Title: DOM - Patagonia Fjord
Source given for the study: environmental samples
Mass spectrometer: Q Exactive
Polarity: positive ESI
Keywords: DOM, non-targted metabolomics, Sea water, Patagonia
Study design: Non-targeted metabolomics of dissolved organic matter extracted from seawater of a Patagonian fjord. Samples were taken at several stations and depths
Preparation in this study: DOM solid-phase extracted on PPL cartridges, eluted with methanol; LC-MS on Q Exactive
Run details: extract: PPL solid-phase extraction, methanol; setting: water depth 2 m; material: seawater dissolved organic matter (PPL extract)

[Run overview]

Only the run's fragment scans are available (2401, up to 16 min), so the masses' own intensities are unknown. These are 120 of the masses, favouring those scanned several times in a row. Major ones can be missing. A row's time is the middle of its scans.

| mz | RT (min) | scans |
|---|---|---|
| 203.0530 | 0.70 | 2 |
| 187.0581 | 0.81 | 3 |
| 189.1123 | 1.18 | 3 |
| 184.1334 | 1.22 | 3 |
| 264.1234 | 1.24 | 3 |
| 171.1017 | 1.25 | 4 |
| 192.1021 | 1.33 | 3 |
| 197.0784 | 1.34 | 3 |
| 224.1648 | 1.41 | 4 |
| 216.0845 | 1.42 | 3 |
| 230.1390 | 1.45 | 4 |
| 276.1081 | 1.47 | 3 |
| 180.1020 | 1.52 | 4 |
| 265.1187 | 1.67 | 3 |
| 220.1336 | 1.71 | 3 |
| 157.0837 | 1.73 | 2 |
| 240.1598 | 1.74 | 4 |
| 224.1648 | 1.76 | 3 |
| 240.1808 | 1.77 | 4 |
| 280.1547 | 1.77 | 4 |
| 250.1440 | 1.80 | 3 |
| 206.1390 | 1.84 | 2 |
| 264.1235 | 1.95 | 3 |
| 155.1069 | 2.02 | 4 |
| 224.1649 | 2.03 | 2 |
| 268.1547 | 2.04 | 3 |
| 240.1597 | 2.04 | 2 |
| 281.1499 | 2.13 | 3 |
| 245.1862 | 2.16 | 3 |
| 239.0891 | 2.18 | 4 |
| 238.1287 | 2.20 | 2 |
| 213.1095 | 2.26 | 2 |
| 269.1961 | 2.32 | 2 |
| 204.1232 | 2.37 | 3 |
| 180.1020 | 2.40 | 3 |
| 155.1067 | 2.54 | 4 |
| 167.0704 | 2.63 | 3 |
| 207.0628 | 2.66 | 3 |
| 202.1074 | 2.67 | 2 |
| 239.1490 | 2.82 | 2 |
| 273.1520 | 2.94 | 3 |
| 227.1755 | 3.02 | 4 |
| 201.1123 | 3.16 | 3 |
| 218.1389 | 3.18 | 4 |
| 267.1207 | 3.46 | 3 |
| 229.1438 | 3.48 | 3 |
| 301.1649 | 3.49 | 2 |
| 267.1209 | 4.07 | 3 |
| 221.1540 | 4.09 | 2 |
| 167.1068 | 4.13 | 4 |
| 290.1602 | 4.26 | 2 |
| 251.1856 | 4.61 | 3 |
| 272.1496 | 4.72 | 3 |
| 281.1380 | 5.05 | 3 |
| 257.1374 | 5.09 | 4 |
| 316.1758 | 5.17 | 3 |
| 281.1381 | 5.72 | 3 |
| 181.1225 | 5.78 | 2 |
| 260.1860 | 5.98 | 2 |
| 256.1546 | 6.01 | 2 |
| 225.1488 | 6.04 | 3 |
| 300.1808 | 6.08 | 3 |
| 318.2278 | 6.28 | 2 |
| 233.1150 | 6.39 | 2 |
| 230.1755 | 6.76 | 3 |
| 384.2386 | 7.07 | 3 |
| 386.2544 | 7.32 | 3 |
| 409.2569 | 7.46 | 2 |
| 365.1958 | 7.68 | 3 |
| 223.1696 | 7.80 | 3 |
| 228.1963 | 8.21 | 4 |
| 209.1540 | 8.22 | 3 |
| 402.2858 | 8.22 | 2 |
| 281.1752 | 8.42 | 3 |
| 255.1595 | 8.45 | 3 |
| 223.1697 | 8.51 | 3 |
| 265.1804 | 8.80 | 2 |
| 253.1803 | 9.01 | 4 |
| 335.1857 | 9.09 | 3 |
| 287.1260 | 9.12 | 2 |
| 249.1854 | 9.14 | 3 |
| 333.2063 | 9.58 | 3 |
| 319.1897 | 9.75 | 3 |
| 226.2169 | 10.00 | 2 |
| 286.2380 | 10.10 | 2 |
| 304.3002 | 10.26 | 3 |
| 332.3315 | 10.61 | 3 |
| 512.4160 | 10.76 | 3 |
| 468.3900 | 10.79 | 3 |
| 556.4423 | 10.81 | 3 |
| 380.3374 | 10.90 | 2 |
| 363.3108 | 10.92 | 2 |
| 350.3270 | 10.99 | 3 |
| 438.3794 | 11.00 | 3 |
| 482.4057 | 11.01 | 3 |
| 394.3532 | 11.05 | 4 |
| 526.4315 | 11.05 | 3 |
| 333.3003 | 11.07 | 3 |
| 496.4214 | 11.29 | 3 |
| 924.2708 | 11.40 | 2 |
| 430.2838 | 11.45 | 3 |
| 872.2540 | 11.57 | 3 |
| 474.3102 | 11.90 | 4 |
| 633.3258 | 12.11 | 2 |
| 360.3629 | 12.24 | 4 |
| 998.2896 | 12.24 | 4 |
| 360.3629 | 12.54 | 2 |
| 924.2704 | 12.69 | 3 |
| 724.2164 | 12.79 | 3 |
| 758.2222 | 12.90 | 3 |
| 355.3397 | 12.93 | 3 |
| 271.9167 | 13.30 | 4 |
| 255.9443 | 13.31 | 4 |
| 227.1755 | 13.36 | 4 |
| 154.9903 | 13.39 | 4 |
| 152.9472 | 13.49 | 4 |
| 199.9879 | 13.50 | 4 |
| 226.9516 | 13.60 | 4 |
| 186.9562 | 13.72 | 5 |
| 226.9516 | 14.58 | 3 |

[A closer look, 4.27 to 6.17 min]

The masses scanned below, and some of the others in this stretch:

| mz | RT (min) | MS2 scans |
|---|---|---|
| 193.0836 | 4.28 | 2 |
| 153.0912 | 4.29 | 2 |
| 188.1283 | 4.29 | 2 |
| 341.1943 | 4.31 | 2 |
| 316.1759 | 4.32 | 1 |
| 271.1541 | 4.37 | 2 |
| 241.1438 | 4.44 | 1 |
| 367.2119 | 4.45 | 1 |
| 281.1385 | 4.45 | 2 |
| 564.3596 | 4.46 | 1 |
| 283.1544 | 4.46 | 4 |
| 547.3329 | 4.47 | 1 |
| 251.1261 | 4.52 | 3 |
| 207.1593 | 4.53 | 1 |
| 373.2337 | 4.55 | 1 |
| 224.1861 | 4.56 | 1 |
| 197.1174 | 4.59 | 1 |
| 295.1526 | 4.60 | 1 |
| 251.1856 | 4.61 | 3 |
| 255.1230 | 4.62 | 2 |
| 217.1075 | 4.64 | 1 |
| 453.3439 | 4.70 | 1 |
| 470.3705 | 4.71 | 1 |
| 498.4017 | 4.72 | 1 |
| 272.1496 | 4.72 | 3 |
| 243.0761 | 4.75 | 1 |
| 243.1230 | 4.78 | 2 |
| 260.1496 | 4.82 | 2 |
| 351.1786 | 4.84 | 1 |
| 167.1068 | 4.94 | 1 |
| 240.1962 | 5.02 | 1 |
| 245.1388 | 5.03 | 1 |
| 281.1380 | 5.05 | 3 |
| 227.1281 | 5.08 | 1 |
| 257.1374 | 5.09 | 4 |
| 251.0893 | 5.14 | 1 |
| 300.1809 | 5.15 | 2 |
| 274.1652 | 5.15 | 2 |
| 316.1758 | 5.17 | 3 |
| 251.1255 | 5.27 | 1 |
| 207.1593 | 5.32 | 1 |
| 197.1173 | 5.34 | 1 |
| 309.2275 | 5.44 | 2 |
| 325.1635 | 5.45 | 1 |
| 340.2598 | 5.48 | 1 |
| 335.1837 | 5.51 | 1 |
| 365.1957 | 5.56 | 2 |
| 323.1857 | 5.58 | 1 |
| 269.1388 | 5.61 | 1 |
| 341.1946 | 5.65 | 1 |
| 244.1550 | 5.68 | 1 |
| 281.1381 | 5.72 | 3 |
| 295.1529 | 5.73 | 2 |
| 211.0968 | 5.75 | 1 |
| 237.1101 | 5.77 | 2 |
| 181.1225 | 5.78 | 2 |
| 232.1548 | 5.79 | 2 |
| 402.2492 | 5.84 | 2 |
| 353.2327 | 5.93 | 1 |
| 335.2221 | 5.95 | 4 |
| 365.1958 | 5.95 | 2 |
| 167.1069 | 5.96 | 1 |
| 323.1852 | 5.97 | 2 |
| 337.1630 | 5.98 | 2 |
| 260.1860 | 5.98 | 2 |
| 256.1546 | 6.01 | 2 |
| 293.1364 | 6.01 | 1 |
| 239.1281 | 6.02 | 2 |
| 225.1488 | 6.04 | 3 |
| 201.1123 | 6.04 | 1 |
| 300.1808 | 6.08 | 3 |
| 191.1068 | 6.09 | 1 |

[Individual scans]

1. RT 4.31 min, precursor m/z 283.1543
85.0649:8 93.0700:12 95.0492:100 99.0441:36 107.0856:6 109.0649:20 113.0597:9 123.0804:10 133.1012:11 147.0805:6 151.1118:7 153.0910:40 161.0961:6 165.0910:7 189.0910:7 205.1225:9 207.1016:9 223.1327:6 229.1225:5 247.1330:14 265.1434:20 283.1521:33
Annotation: C15H23O5+; most likely C15H22O5 as [M+H]+. No structure assigned. (p = 0.76).
Structure candidates for C15H22O5 [M+H]+, most likely first:
- 0.29 artemisinin, CC1CCC2C(C)C(=O)OC3OC4(C)CCC1C32OO4
- 0.07 CCC1C(=O)OC2OC3(C)CCC4CCCC1C42OO3
- 0.06 CC1COC2OC3(C)CCC4C(C)C(=O)CC1C24OO3
- 0.06 CC1CCC2CC(=O)OC3(C)OC4(C)CCC1C23OO4
- 0.05 CC12CC3OC4CCC(=O)OC4CC3OC1CCCO2
- 0.47 none of these
Peak assignments:
- 85.0649 = C5H9O+
- 93.0700 = C7H9+
- 95.0492 = C6H7O+
- 99.0441 = C5H7O2+
- 107.0856 = C8H11+
- 109.0649 = C7H9O+
- 113.0597 = C6H9O2+
- 147.0805 = C10H11O+
- 151.1118 = C10H15O+
- 153.0910 = C9H13O2+
- 161.0961 = C11H13O+
- 165.0910 = C10H13O2+
- 189.0910 = C12H13O2+
- 205.1225 = C13H17O2+ loss of C2H6O3
- 207.1016 = C12H15O3+ loss of C3H8O2
- 223.1327 = C13H19O3+ loss of C2H4O2
- 229.1225 = C15H17O2+ loss of 3 H2O
- 247.1330 = C15H19O3+ loss of 2 H2O
- 265.1434 = C15H21O4+ loss of H2O
- 283.1521 = precursor

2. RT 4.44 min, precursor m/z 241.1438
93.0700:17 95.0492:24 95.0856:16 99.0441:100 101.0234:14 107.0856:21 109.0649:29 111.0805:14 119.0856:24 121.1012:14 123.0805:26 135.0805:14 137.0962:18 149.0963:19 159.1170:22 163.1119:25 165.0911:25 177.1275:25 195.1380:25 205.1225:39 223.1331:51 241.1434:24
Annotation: Composition C13H21O4+; not identified further. (p = 0.99).
Structure candidates for C13H20O4 [M+H]+, most likely first:
- 0.10 tridecane-2,5,8,11-tetrone, CCC(=O)CCC(=O)CCC(=O)CCC(C)=O
- 0.06 tridecane-2,5,8,12-tetrone, CC(=O)CCCC(=O)CCC(=O)CCC(C)=O
- 0.06 tridecane-2,5,9,12-tetrone, CC(=O)CCC(=O)CCCC(=O)CCC(C)=O
- 0.78 none of these
Peak assignments:
- 93.0700 = C7H9+
- 95.0492 = C6H7O+
- 95.0856 = C7H11+
- 99.0441 = C5H7O2+
- 101.0234 = C4H5O3+
- 107.0856 = C8H11+
- 109.0649 = C7H9O+
- 111.0805 = C7H11O+
- 119.0856 = C9H11+
- 137.0962 = C9H13O+
- 159.1170 = C12H15+
- 163.1119 = C11H15O+ loss of C2H6O3
- 165.0911 = C10H13O2+ loss of C3H8O2
- 177.1275 = C12H17O+ loss of CH2O2 + H2O
- 195.1380 = C12H19O2+ loss of CH2O2
- 205.1225 = C13H17O2+ loss of 2 H2O
- 223.1331 = C13H19O3+ loss of H2O
- 241.1434 = precursor

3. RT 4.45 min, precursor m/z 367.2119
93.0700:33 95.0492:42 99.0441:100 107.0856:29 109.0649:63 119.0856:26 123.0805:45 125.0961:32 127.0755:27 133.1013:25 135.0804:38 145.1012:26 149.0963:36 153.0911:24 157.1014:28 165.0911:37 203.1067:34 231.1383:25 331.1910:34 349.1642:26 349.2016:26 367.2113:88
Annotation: Composition C20H31O6+; not identified further. (p = 0.98).
Peak assignments:
- 93.0700 = C7H9+
- 95.0492 = C6H7O+
- 99.0441 = C5H7O2+
- 107.0856 = C8H11+
- 109.0649 = C7H9O+
- 119.0856 = C9H11+
- 125.0961 = C8H13O+
- 127.0755 = C7H11O2+
- 145.1012 = C11H13+
- 153.0911 = C9H13O2+
- 157.1014 = C12H13+
- 165.0911 = C10H13O2+
- 203.1067 = C13H15O2+
- 231.1383 = C15H19O2+
- 331.1910 = C20H27O4+ loss of 2 H2O
- 349.2016 = C20H29O5+ loss of H2O
- 367.2113 = precursor

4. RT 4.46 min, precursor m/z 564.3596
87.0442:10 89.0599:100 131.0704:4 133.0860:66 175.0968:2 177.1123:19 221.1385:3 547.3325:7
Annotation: [M+NH4]+ of dodecaethylene glycol (C24H50O13); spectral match. OCCOCCOCCOCCOCCOCCOCCOCCOCCOCCOCCOCCO.
Peak assignments:
- 87.0442 = C4H7O2+
- 89.0599 = C4H9O2+ from *CCOCCO
- 131.0704 = C6H11O3+
- 175.0968 = C8H15O4+
- 177.1123 = C8H17O4+ from *CCOCCOCCOCCO
- 221.1385 = C10H21O5+ from *CCOCCOCCOCCOCCO
- 547.3325 = C24H51O13+ loss of NH3

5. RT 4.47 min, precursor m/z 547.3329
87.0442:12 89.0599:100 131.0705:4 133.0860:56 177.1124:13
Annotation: Comes out with scan 4, and together they fit one molecule, C24H50O13, as [M+NH4]+ there and [M+H]+ here. [M+H]+ of C24H50O13, probably dodecaethylene glycol, OCCOCCOCCOCCOCCOCCOCCOCCOCCOCCOCCOCCO. (p = 0.84). Likely class: Organooxygen compounds.
Structure candidates for C24H50O13 [M+H]+, most likely first:
- 0.84 dodecaethylene glycol, OCCOCCOCCOCCOCCOCCOCCOCCOCCOCCOCCOCCO
- 0.16 none of these
Peak assignments:
- 87.0442 = C4H7O2+
- 89.0599 = C4H9O2+ from *CCOCCO
- 177.1124 = C8H17O4+ from *CCOCCOCCOCCO

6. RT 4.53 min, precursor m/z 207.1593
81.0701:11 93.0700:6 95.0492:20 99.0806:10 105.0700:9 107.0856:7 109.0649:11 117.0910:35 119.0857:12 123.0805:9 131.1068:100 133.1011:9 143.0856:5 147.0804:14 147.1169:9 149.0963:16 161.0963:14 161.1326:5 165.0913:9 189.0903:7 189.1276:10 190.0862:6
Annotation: C10H23O4+; most likely C10H22O4 as [M+H]+. No structure assigned. (p = 0.97). Likely class: Organooxygen compounds.
Peak assignments:
- 81.0701 = C6H9+
- 93.0700 = C7H9+
- 95.0492 = C6H7O+
- 99.0806 = C6H11O+
- 105.0700 = C8H9+
- 107.0856 = C8H11+
- 109.0649 = C7H9O+
- 117.0910 = C6H13O2+ loss of C4H10O2
- 119.0857 = C9H11+
- 131.1068 = C7H15O2+ loss of C3H8O2

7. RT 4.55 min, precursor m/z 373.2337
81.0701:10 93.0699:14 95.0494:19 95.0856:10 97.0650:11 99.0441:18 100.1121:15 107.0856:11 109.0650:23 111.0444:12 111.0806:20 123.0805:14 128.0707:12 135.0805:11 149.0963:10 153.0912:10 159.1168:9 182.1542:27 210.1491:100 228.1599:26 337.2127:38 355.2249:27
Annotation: Best ion formula, uncertain: C18H33N2O6+. (p = 0.80).
Structure candidates for C18H32N2O6 [M+H]+, most likely first:
- 0.10 CC1(C)OC(=O)N(CCCCCCN2C(=O)OC(C)(C)C2(C)O)C1(C)O
- 0.90 none of these
Peak assignments:
- 81.0701 = C6H9+
- 93.0699 = C7H9+
- 95.0494 = C6H7O+
- 95.0856 = C7H11+
- 97.0650 = C6H9O+
- 99.0441 = C5H7O2+
- 100.1121 = C6H14N+
- 107.0856 = C8H11+
- 109.0650 = C7H9O+
- 111.0444 = C6H7O2+
- 111.0806 = C7H11O+
- 128.0707 = C6H10NO2+
- 153.0912 = C9H13O2+
- 159.1168 = C12H15+
- 182.1542 = C11H20NO+
- 210.1491 = C12H20NO2+
- 228.1599 = C12H22NO3+
- 337.2127 = C18H29N2O4+ loss of 2 H2O

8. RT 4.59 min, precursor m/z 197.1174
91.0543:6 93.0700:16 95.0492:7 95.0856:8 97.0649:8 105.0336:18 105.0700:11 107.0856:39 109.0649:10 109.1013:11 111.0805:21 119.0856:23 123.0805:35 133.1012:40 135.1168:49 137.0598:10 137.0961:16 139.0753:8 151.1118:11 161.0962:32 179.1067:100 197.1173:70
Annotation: [M+H]+ of C11H16O3; best candidate, uncertain: Loliolide, CC1(C)CC(O)CC2(C)OC(=O)C=C12. (p = 0.63). Likely class: Benzofurans.
Structure candidates for C11H16O3 [M+H]+, most likely first:
- 0.63 Loliolide, CC1(C)CC(O)CC2(C)OC(=O)C=C12
- 0.37 none of these
Peak assignments:
- 91.0543 = C7H7+
- 93.0700 = C7H9+
- 95.0492 = C6H7O+
- 95.0856 = C7H11+
- 97.0649 = C6H9O+
- 105.0336 = C7H5O+
- 105.0700 = C8H9+ loss of C3H8O3
- 107.0856 = C8H11+ loss of C3H6O3
- 109.0649 = C7H9O+ loss of C4H8O2
- 109.1013 = C8H13+ loss of C3H4O3
- 111.0805 = C7H11O+ loss of C4H6O2
- 119.0856 = C9H11+ loss of C2H6O3
- 135.1168 = C10H15+ loss of CH2O3
- 137.0598 = C8H9O2+ loss of C3H8O
- 137.0961 = C9H13O+ loss of C2H4O2
- 139.0753 = C8H11O2+ loss of C3H6O
- 151.1118 = C10H15O+ loss of CH2O2
- 161.0962 = C11H13O+ loss of 2 H2O
- 179.1067 = C11H15O2+ loss of H2O
- 197.1173 = precursor

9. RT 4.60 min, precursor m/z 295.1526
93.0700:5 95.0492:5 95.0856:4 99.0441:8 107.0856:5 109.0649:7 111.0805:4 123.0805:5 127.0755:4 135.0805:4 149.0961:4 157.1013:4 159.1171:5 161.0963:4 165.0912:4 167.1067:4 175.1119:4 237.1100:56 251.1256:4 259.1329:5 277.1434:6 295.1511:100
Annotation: Best ion formula, uncertain: C14H24NaO5+. This ion alone may not settle the call. (p = 0.54).
Peak assignments:
- 93.0700 = C7H9+
- 95.0492 = C6H7O+
- 95.0856 = C7H11+
- 99.0441 = C5H7O2+
- 107.0856 = C8H11+
- 109.0649 = C7H9O+
- 111.0805 = C7H11O+
- 127.0755 = C7H11O2+
- 157.1013 = C12H13+
- 159.1171 = C12H15+
- 161.0963 = C11H13O+
- 165.0912 = C10H13O2+
- 167.1067 = C10H15O2+
- 175.1119 = C12H15O+
- 237.1100 = C11H18NaO4+ loss of C3H6O
- 251.1256 = C12H20NaO4+ loss of C2H4O
- 295.1511 = precursor

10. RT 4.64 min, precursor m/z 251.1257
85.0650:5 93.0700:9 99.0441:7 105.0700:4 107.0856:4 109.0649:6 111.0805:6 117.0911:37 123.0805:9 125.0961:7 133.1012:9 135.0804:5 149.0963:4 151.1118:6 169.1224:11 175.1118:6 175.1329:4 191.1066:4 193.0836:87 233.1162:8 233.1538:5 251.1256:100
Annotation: C12H20NaO4+; most likely C12H20O4 as [M+Na]+. No structure assigned. (p = 0.79).
Peak assignments:
- 85.0650 = C5H9O+
- 93.0700 = C7H9+
- 99.0441 = C5H7O2+
- 105.0700 = C8H9+
- 107.0856 = C8H11+
- 109.0649 = C7H9O+
- 111.0805 = C7H11O+
- 117.0911 = C6H13O2+
- 125.0961 = C8H13O+
- 151.1118 = C10H15O+
- 169.1224 = C10H17O2+ loss of C2H3NaO2
- 175.1118 = C12H15O+
- 175.1329 = C9H19O3+ loss of C3HNaO
- 191.1066 = C12H15O2+
- 193.0836 = C9H14NaO3+ loss of C3H6O
- 251.1256 = precursor

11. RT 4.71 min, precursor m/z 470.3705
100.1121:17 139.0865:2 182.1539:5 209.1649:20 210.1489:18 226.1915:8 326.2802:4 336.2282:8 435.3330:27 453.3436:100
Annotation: [M+NH4]+ of C24H44N4O4; best candidate, uncertain: O=C1CCCCC(=O)NCCCCCCNC(=O)CCCCC(=O)NCCCCCCN1. (p = 0.68). Likely class: Lactams.
Structure candidates for C24H44N4O4 [M+NH4]+, most likely first:
- 0.68 O=C1CCCCC(=O)NCCCCCCNC(=O)CCCCC(=O)NCCCCCCN1
- 0.32 none of these
Peak assignments:
- 100.1121 = C6H14N+
- 182.1539 = C11H20NO+
- 209.1649 = C12H21N2O+
- 210.1489 = C12H20NO2+
- 226.1915 = C12H24N3O+
- 435.3330 = C24H43N4O3+ loss of H2O + NH3
- 453.3436 = C24H45N4O4+ loss of NH3

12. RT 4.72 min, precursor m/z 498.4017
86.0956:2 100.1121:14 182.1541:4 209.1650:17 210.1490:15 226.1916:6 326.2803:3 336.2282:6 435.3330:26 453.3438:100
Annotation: Best ion formula, uncertain: C25H56NO8+. The call may need more than this one scan. (p = 0.58).
Structure candidates for C25H52O8 [M+NH4]+, most likely first:
- 0.35 CCCCCCCCCCCOCCOCCOCCOCCOCCOCCOCCO
- 0.65 none of these
Peak assignments:
- 210.1490 = C12H20NO2+
- 435.3330 = C23H47O7+
- 453.3438 = C23H49O8+ loss of C2H7N

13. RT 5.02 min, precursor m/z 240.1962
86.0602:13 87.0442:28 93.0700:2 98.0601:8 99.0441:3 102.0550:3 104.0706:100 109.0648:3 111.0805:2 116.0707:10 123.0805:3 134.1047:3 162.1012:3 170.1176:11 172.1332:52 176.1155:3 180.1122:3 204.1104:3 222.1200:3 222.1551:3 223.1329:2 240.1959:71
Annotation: C14H26NO2+; most likely C14H25NO2 as [M+H]+. No structure assigned. (p = 0.90).
Structure candidates for C14H25NO2 [M+H]+, most likely first:
- 0.11 CC(C)=CCN(CC=C(C)C)CCCC(=O)O (in silico)
- 0.89 none of these
Peak assignments:
- 86.0602 = C4H8NO+
- 87.0442 = C4H7O2+
- 98.0601 = C5H8NO+
- 104.0706 = C4H10NO2+
- 116.0707 = C5H10NO2+
- 170.1176 = C9H16NO2+ loss of C5H10
- 172.1332 = C9H18NO2+ loss of C5H8
- 240.1959 = precursor

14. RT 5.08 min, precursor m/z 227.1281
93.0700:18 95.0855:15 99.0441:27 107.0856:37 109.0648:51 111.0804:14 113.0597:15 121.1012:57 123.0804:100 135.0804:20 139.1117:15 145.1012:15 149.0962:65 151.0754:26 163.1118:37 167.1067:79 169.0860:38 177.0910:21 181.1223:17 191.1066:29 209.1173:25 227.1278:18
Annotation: C12H19O4+; most likely C12H18O4 as [M+H]+. No structure assigned. (p = 0.84).
Peak assignments:
- 93.0700 = C7H9+
- 95.0855 = C7H11+
- 99.0441 = C5H7O2+
- 107.0856 = C8H11+
- 109.0648 = C7H9O+
- 111.0804 = C7H11O+
- 113.0597 = C6H9O2+
- 139.1117 = C9H15O+ loss of C3H4O3
- 145.1012 = C11H13+
- 151.0754 = C9H11O2+ loss of C3H8O2
- 163.1118 = C11H15O+ loss of CH2O2 + H2O
- 167.1067 = C10H15O2+ loss of C2H4O2
- 169.0860 = C9H13O3+ loss of C3H6O
- 177.0910 = C11H13O2+
- 181.1223 = C11H17O2+ loss of CH2O2
- 191.1066 = C12H15O2+ loss of 2 H2O
- 209.1173 = C12H17O3+ loss of H2O
- 227.1278 = precursor

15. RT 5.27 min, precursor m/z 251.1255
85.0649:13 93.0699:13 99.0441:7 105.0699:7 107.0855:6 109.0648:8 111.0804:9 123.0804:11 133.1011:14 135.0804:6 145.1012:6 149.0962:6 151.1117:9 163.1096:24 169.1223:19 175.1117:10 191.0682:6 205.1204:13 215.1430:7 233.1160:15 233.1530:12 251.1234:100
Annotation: Precursor loses CH2O2 to 205.1204. Small ions: 169.1223 C10H17O2+, 151.1117 C10H15O+, 111.0804 C7H11O+, 109.0648 C7H9O+, 107.0855 C8H11+, 99.0441 C5H7O2+, 93.0699 C7H9+, 85.0649 C5H9O+.

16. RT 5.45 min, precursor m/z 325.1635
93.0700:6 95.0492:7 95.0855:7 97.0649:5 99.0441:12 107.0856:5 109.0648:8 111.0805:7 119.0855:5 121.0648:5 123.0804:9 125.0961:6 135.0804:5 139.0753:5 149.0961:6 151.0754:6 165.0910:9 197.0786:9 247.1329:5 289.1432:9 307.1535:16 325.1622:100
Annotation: Precursor loses H2O to 307.1535, 2 H2O to 289.1432. Small ions: 165.0910 C10H13O2+, 151.0754 C9H11O2+, 139.0753 C8H11O2+, 125.0961 C8H13O+, 121.0648 C8H9O+, 119.0855 C9H11+, 111.0805 C7H11O+, 109.0648 C7H9O+, 107.0856 C8H11+, 99.0441 C5H7O2+, 97.0649 C6H9O+, 95.0855 C7H11+, 95.0492 C6H7O+, 93.0700 C7H9+. Formula candidates: C11H26N4O5P+ 0.16.

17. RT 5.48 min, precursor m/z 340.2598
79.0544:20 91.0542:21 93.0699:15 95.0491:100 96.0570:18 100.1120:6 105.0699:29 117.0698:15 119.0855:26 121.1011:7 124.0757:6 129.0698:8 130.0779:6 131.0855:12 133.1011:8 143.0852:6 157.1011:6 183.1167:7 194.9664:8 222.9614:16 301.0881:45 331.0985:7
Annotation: Small ions: 131.0855 C10H11+, 129.0698 C10H9+, 124.0757 C7H10NO+, 119.0855 C9H11+, 117.0698 C9H9+, 105.0699 C8H9+, 100.1120 C6H14N+, 95.0491 C6H7O+, 93.0699 C7H9+, 91.0542 C7H7+, 79.0544 C6H7+.

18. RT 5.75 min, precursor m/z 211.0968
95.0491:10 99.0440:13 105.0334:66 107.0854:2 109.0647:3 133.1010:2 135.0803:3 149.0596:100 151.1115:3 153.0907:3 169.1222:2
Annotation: [M+H]+ of C11H14O4; best candidate, uncertain: 2-(2-Hydroxyethoxy)ethyl benzoate, O=C(OCCOCCO)c1ccccc1. (p = 0.55). Likely class: Benzene and substituted derivatives.
Structure candidates for C11H14O4 [M+H]+, most likely first:
- 0.55 2-(2-Hydroxyethoxy)ethyl benzoate, O=C(OCCOCCO)c1ccccc1
- 0.45 none of these
Peak assignments:
- 95.0491 = C6H7O+
- 99.0440 = C5H7O2+
- 105.0334 = C7H5O+
- 149.0596 = C9H9O2+ loss of C2H6O2

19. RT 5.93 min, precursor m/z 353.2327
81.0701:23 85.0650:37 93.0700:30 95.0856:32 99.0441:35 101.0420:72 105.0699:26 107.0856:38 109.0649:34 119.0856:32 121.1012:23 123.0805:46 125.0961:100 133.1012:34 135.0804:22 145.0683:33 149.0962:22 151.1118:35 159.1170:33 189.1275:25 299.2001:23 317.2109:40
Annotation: C20H33O5+; most likely C20H32O5 as [M+H]+. No structure assigned. (p = 0.73).
Peak assignments:
- 81.0701 = C6H9+
- 85.0650 = C5H9O+
- 93.0700 = C7H9+
- 95.0856 = C7H11+
- 99.0441 = C5H7O2+
- 105.0699 = C8H9+
- 107.0856 = C8H11+
- 109.0649 = C7H9O+
- 119.0856 = C9H11+
- 125.0961 = C8H13O+
- 151.1118 = C10H15O+
- 159.1170 = C12H15+
- 189.1275 = C13H17O+
- 299.2001 = C20H27O2+ loss of 3 H2O
- 317.2109 = C20H29O3+ loss of 2 H2O

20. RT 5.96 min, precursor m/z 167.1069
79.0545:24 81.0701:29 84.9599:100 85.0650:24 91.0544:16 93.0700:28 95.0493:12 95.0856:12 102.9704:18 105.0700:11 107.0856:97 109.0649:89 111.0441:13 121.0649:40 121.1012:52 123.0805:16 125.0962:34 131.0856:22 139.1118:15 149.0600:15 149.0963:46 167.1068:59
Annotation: Composition C10H15O2+; not identified further. (p = 1.00).
Peak assignments:
- 79.0545 = C6H7+ loss of C4H8O2
- 81.0701 = C6H9+ loss of C4H6O2
- 85.0650 = C5H9O+ loss of C5H6O
- 91.0544 = C7H7+ loss of C3H8O2
- 93.0700 = C7H9+ loss of C3H6O2
- 95.0493 = C6H7O+ loss of C4H8O
- 95.0856 = C7H11+ loss of C3H4O2
- 105.0700 = C8H9+ loss of C2H6O2
- 107.0856 = C8H11+ loss of C2H4O2
- 109.0649 = C7H9O+ loss of C3H6O
- 111.0441 = C6H7O2+ loss of C4H8
- 121.0649 = C8H9O+ loss of C2H6O
- 125.0962 = C8H13O+ loss of C2H2O
- 131.0856 = C10H11+ loss of 2 H2O
- 139.1118 = C9H15O+ loss of CO
- 167.1068 = precursor

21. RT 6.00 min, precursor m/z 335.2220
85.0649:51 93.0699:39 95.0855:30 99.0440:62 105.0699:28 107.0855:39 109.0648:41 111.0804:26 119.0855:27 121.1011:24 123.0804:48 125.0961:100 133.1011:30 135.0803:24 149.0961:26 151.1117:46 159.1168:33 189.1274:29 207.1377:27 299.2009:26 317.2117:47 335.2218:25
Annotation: Composition C20H31O4+; not identified further. (p = 1.00).
Peak assignments:
- 85.0649 = C5H9O+
- 93.0699 = C7H9+
- 95.0855 = C7H11+
- 99.0440 = C5H7O2+
- 105.0699 = C8H9+
- 107.0855 = C8H11+
- 109.0648 = C7H9O+
- 111.0804 = C7H11O+
- 119.0855 = C9H11+
- 125.0961 = C8H13O+
- 151.1117 = C10H15O+
- 159.1168 = C12H15+
- 189.1274 = C13H17O+
- 207.1377 = C13H19O2+
- 299.2009 = C20H27O2+ loss of 2 H2O
- 317.2117 = C20H29O3+ loss of H2O
- 335.2218 = precursor

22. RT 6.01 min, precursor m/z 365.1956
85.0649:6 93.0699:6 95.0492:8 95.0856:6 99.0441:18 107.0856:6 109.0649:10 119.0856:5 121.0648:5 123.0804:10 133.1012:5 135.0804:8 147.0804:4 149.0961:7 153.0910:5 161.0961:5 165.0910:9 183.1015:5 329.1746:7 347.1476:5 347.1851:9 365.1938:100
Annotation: Precursor loses H2O to 347.1851, 2 H2O to 329.1746. Formula candidates: C20H29O6+ 0.85. If right, neutral C20H28O6, [M+H]+. Assuming C20H29O6+: fragments: 347.1851 C20H27O5+, 329.1746 C20H25O4+, 183.1015 C10H15O3+, 165.0910 C10H13O2+, 161.0961 C11H13O+, 153.0910 C9H13O2+, 147.0804 C10H11O+, 121.0648 C8H9O+, 119.0856 C9H11+, 109.0649 C7H9O+, 107.0856 C8H11+, 99.0441 C5H7O2+, 95.0856 C7H11+, 95.0492 C6H7O+, 93.0699 C7H9+, 85.0649 C5H9O+. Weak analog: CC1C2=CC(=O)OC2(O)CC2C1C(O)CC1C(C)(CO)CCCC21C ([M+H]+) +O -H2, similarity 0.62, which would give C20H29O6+.

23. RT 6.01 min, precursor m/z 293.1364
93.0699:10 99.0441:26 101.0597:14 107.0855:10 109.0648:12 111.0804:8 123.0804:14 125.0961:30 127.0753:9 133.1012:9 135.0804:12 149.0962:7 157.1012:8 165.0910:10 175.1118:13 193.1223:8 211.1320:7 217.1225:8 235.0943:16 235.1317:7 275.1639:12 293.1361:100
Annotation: Composition C14H22NaO5+; not identified further. This ion alone may not settle the call. (p = 0.98).
Peak assignments:
- 93.0699 = C7H9+
- 99.0441 = C5H7O2+
- 101.0597 = C5H9O2+
- 107.0855 = C8H11+
- 109.0648 = C7H9O+
- 111.0804 = C7H11O+
- 125.0961 = C8H13O+
- 127.0753 = C7H11O2+
- 157.1012 = C12H13+
- 165.0910 = C10H13O2+
- 175.1118 = C12H15O+
- 193.1223 = C12H17O2+
- 211.1320 = C12H19O3+ loss of C2H3NaO2
- 217.1225 = C14H17O2+
- 235.0943 = C11H16NaO4+ loss of C3H6O
- 293.1361 = precursor

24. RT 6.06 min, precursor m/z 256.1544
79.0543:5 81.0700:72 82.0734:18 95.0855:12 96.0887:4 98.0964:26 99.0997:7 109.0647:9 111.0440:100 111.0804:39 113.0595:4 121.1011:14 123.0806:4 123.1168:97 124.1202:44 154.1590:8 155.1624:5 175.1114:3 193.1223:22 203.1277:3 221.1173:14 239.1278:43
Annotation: Composition C13H22NO4+; not identified further. (p = 0.93).
Peak assignments:
- 79.0543 = C6H7+
- 81.0700 = C6H9+
- 95.0855 = C7H11+
- 109.0647 = C7H9O+
- 111.0440 = C6H7O2+
- 111.0804 = C7H11O+
- 123.1168 = C9H15+
- 154.1590 = C10H20N+
- 193.1223 = C12H17O2+ loss of CH5NO2
- 221.1173 = C13H17O3+ loss of H2O + NH3
- 239.1278 = C13H19O4+ loss of NH3

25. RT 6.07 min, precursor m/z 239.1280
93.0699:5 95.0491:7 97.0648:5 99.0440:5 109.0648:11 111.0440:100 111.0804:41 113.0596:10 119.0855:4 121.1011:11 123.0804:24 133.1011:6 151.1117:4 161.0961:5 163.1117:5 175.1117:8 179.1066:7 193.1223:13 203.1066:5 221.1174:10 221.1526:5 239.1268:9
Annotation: Composition C13H19O4+; not identified further. (p = 0.96).
Peak assignments:
- 93.0699 = C7H9+
- 95.0491 = C6H7O+
- 97.0648 = C6H9O+
- 99.0440 = C5H7O2+
- 109.0648 = C7H9O+
- 111.0440 = C6H7O2+
- 111.0804 = C7H11O+
- 113.0596 = C6H9O2+
- 119.0855 = C9H11+
- 161.0961 = C11H13O+ loss of C2H6O3
- 163.1117 = C11H15O+ loss of C2H4O3
- 175.1117 = C12H15O+ loss of CH2O2 + H2O
- 179.1066 = C11H15O2+ loss of C2H4O2
- 193.1223 = C12H17O2+ loss of CH2O2
- 203.1066 = C13H15O2+ loss of 2 H2O
- 221.1174 = C13H17O3+ loss of H2O
- 239.1268 = precursor

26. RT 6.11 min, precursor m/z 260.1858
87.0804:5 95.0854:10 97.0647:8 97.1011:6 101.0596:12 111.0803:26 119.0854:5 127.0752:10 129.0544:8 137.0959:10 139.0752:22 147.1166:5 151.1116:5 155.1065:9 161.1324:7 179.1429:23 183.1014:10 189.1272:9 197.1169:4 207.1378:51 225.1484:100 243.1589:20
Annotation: Composition C13H26NO4+; not identified further. (p = 1.00).
Peak assignments:
- 87.0804 = C5H11O+
- 95.0854 = C7H11+
- 97.0647 = C6H9O+
- 97.1011 = C7H13+
- 101.0596 = C5H9O2+
- 111.0803 = C7H11O+
- 119.0854 = C9H11+
- 127.0752 = C7H11O2+
- 129.0544 = C6H9O3+
- 137.0959 = C9H13O+
- 139.0752 = C8H11O2+
- 147.1166 = C11H15+
- 151.1116 = C10H15O+
- 155.1065 = C9H15O2+
- 161.1324 = C12H17+
- 179.1429 = C12H19O+
- 183.1014 = C10H15O3+
- 189.1272 = C13H17O+
- 197.1169 = C11H17O3+
- 207.1378 = C13H19O2+ loss of 2 H2O + NH3
- 225.1484 = C13H21O3+ loss of H2O + NH3
- 243.1589 = C13H23O4+ loss of NH3

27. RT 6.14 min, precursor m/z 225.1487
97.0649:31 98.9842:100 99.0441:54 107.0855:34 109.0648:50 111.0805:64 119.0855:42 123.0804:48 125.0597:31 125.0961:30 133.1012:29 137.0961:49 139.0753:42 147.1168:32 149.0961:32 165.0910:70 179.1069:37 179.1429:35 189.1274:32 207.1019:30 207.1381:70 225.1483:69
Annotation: C13H21O3+; most likely C13H20O3 as [M+H]+. No structure assigned. (p = 0.72).
Peak assignments:
- 97.0649 = C6H9O+
- 99.0441 = C5H7O2+
- 107.0855 = C8H11+
- 109.0648 = C7H9O+
- 111.0805 = C7H11O+
- 119.0855 = C9H11+
- 125.0597 = C7H9O2+
- 125.0961 = C8H13O+
- 137.0961 = C9H13O+ loss of C4H8O2
- 139.0753 = C8H11O2+ loss of C5H10O
- 147.1168 = C11H15+ loss of C2H6O3
- 165.0910 = C10H13O2+ loss of C3H8O
- 179.1069 = C11H15O2+ loss of C2H6O
- 179.1429 = C12H19O+ loss of CH2O2
- 189.1274 = C13H17O+ loss of 2 H2O
- 207.1381 = C13H19O2+ loss of H2O
- 225.1483 = precursor

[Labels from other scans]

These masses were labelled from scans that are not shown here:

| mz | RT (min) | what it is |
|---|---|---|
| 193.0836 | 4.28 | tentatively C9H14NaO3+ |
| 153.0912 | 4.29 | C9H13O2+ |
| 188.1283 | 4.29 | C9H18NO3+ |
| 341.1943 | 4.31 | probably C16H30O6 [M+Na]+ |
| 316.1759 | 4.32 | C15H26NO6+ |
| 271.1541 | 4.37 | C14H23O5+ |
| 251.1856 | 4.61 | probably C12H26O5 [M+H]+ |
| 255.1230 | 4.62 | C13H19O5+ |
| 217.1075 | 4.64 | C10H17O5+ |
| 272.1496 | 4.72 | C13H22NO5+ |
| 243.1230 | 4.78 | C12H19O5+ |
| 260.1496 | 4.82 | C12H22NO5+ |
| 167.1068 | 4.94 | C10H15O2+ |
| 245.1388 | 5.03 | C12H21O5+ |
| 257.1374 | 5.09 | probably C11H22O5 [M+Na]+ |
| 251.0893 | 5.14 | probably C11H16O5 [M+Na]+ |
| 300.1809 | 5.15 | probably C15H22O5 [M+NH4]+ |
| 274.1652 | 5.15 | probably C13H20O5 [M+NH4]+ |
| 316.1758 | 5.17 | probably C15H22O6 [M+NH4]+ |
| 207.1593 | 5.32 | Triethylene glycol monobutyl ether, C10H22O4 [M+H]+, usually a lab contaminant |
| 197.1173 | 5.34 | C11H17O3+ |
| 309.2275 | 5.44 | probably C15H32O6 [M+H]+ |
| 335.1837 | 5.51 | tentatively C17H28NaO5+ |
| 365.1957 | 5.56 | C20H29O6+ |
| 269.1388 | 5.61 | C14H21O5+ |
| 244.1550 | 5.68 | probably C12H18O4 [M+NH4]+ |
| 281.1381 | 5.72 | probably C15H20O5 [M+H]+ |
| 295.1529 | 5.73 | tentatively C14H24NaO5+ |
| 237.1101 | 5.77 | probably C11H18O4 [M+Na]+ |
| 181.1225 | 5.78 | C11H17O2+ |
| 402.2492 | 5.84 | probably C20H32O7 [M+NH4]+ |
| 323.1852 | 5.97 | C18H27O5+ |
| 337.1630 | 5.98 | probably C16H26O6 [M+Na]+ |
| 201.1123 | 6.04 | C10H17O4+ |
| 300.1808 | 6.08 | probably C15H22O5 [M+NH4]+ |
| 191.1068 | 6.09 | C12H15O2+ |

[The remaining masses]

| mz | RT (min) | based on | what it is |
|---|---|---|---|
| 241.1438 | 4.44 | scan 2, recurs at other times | C13H21O4+ (perhaps background, or a peak's tail) |
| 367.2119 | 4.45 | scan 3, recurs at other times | C20H31O6+ (perhaps background, or a peak's tail) |
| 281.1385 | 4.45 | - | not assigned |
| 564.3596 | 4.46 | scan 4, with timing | probably [M+NH4]+ of the molecule that gives 547.3329 (likely dodecaethylene glycol), usually a lab contaminant |
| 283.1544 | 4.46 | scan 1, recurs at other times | probably C15H22O5 [M+H]+ (perhaps background, or a peak's tail) |
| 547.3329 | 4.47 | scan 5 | likely dodecaethylene glycol, C24H50O13 [M+H]+, usually a lab contaminant |
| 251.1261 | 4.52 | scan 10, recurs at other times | probably C12H20O4 [M+Na]+ (perhaps background, or a peak's tail) |
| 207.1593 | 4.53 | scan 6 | probably C10H22O4 [M+H]+ |
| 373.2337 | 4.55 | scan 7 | tentatively C18H33N2O6+ |
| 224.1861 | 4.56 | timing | probably [M+NH4]+ of the molecule that gives 207.1593 (C10H22O4) |
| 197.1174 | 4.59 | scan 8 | tentatively Loliolide, C11H16O3 [M+H]+ |
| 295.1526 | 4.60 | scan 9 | tentatively C14H24NaO5+ |
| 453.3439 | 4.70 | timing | probably [M+H]+ of the molecule that gives 470.3705 (tentatively O=C1CCCCC(=O)NCCCCCCNC(=O)CCCCC(=O)NCCCCCCN1), usually a lab contaminant |
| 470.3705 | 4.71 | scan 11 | tentatively O=C1CCCCC(=O)NCCCCCCNC(=O)CCCCC(=O)NCCCCCCN1, C24H44N4O4 [M+NH4]+, usually a lab contaminant |
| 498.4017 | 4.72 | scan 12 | tentatively C25H56NO8+ |
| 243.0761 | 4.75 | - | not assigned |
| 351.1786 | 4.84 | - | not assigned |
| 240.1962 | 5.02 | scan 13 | probably C14H25NO2 [M+H]+ |
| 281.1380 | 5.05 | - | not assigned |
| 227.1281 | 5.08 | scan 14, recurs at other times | probably C12H18O4 [M+H]+ (perhaps background, or a peak's tail) |
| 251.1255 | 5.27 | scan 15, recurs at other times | not assigned (perhaps background, or a peak's tail) |
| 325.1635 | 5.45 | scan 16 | not assigned |
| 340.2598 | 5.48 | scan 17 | not assigned |
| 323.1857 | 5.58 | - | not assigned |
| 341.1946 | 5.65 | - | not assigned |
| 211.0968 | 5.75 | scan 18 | tentatively 2-(2-Hydroxyethoxy)ethyl benzoate, C11H14O4 [M+H]+, usually a lab contaminant |
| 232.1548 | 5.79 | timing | probably [M+NH4]+ of the molecule that gives 237.1101 (C11H18O4) |
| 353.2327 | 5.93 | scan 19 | probably C20H32O5 [M+H]+ |
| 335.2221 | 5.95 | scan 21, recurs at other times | C20H31O4+ (perhaps background, or a peak's tail) |
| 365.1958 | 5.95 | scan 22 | not assigned |
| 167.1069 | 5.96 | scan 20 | C10H15O2+ |
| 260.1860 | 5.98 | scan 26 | C13H26NO4+ |
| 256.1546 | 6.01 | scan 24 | C13H22NO4+ |
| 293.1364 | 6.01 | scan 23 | probably C14H22NaO5+ |
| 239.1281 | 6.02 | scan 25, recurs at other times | C13H19O4+ (perhaps background, or a peak's tail) |
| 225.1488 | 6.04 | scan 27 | probably C13H20O3 [M+H]+ |

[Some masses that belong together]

- At 4.47 min, 2 masses probably come from one molecule, likely dodecaethylene glycol (C24H50O13), usually a lab contaminant: 547.3329 [M+H]+ and 564.3596 [M+NH4]+.
- At 4.53 min, 2 masses probably come from one molecule, C10H22O4: 207.1593 [M+H]+ and 224.1861 [M+NH4]+.
- At 4.71 min, 2 masses probably come from one molecule, tentatively O=C1CCCCC(=O)NCCCCCCNC(=O)CCCCC(=O)NCCCCCCN1 (C24H44N4O4), usually a lab contaminant: 470.3705 [M+NH4]+ and 453.3439 [M+H]+.
- At 5.77 min, 2 masses probably come from one molecule, C11H18O4: 237.1101 [M+Na]+ and 232.1548 [M+NH4]+.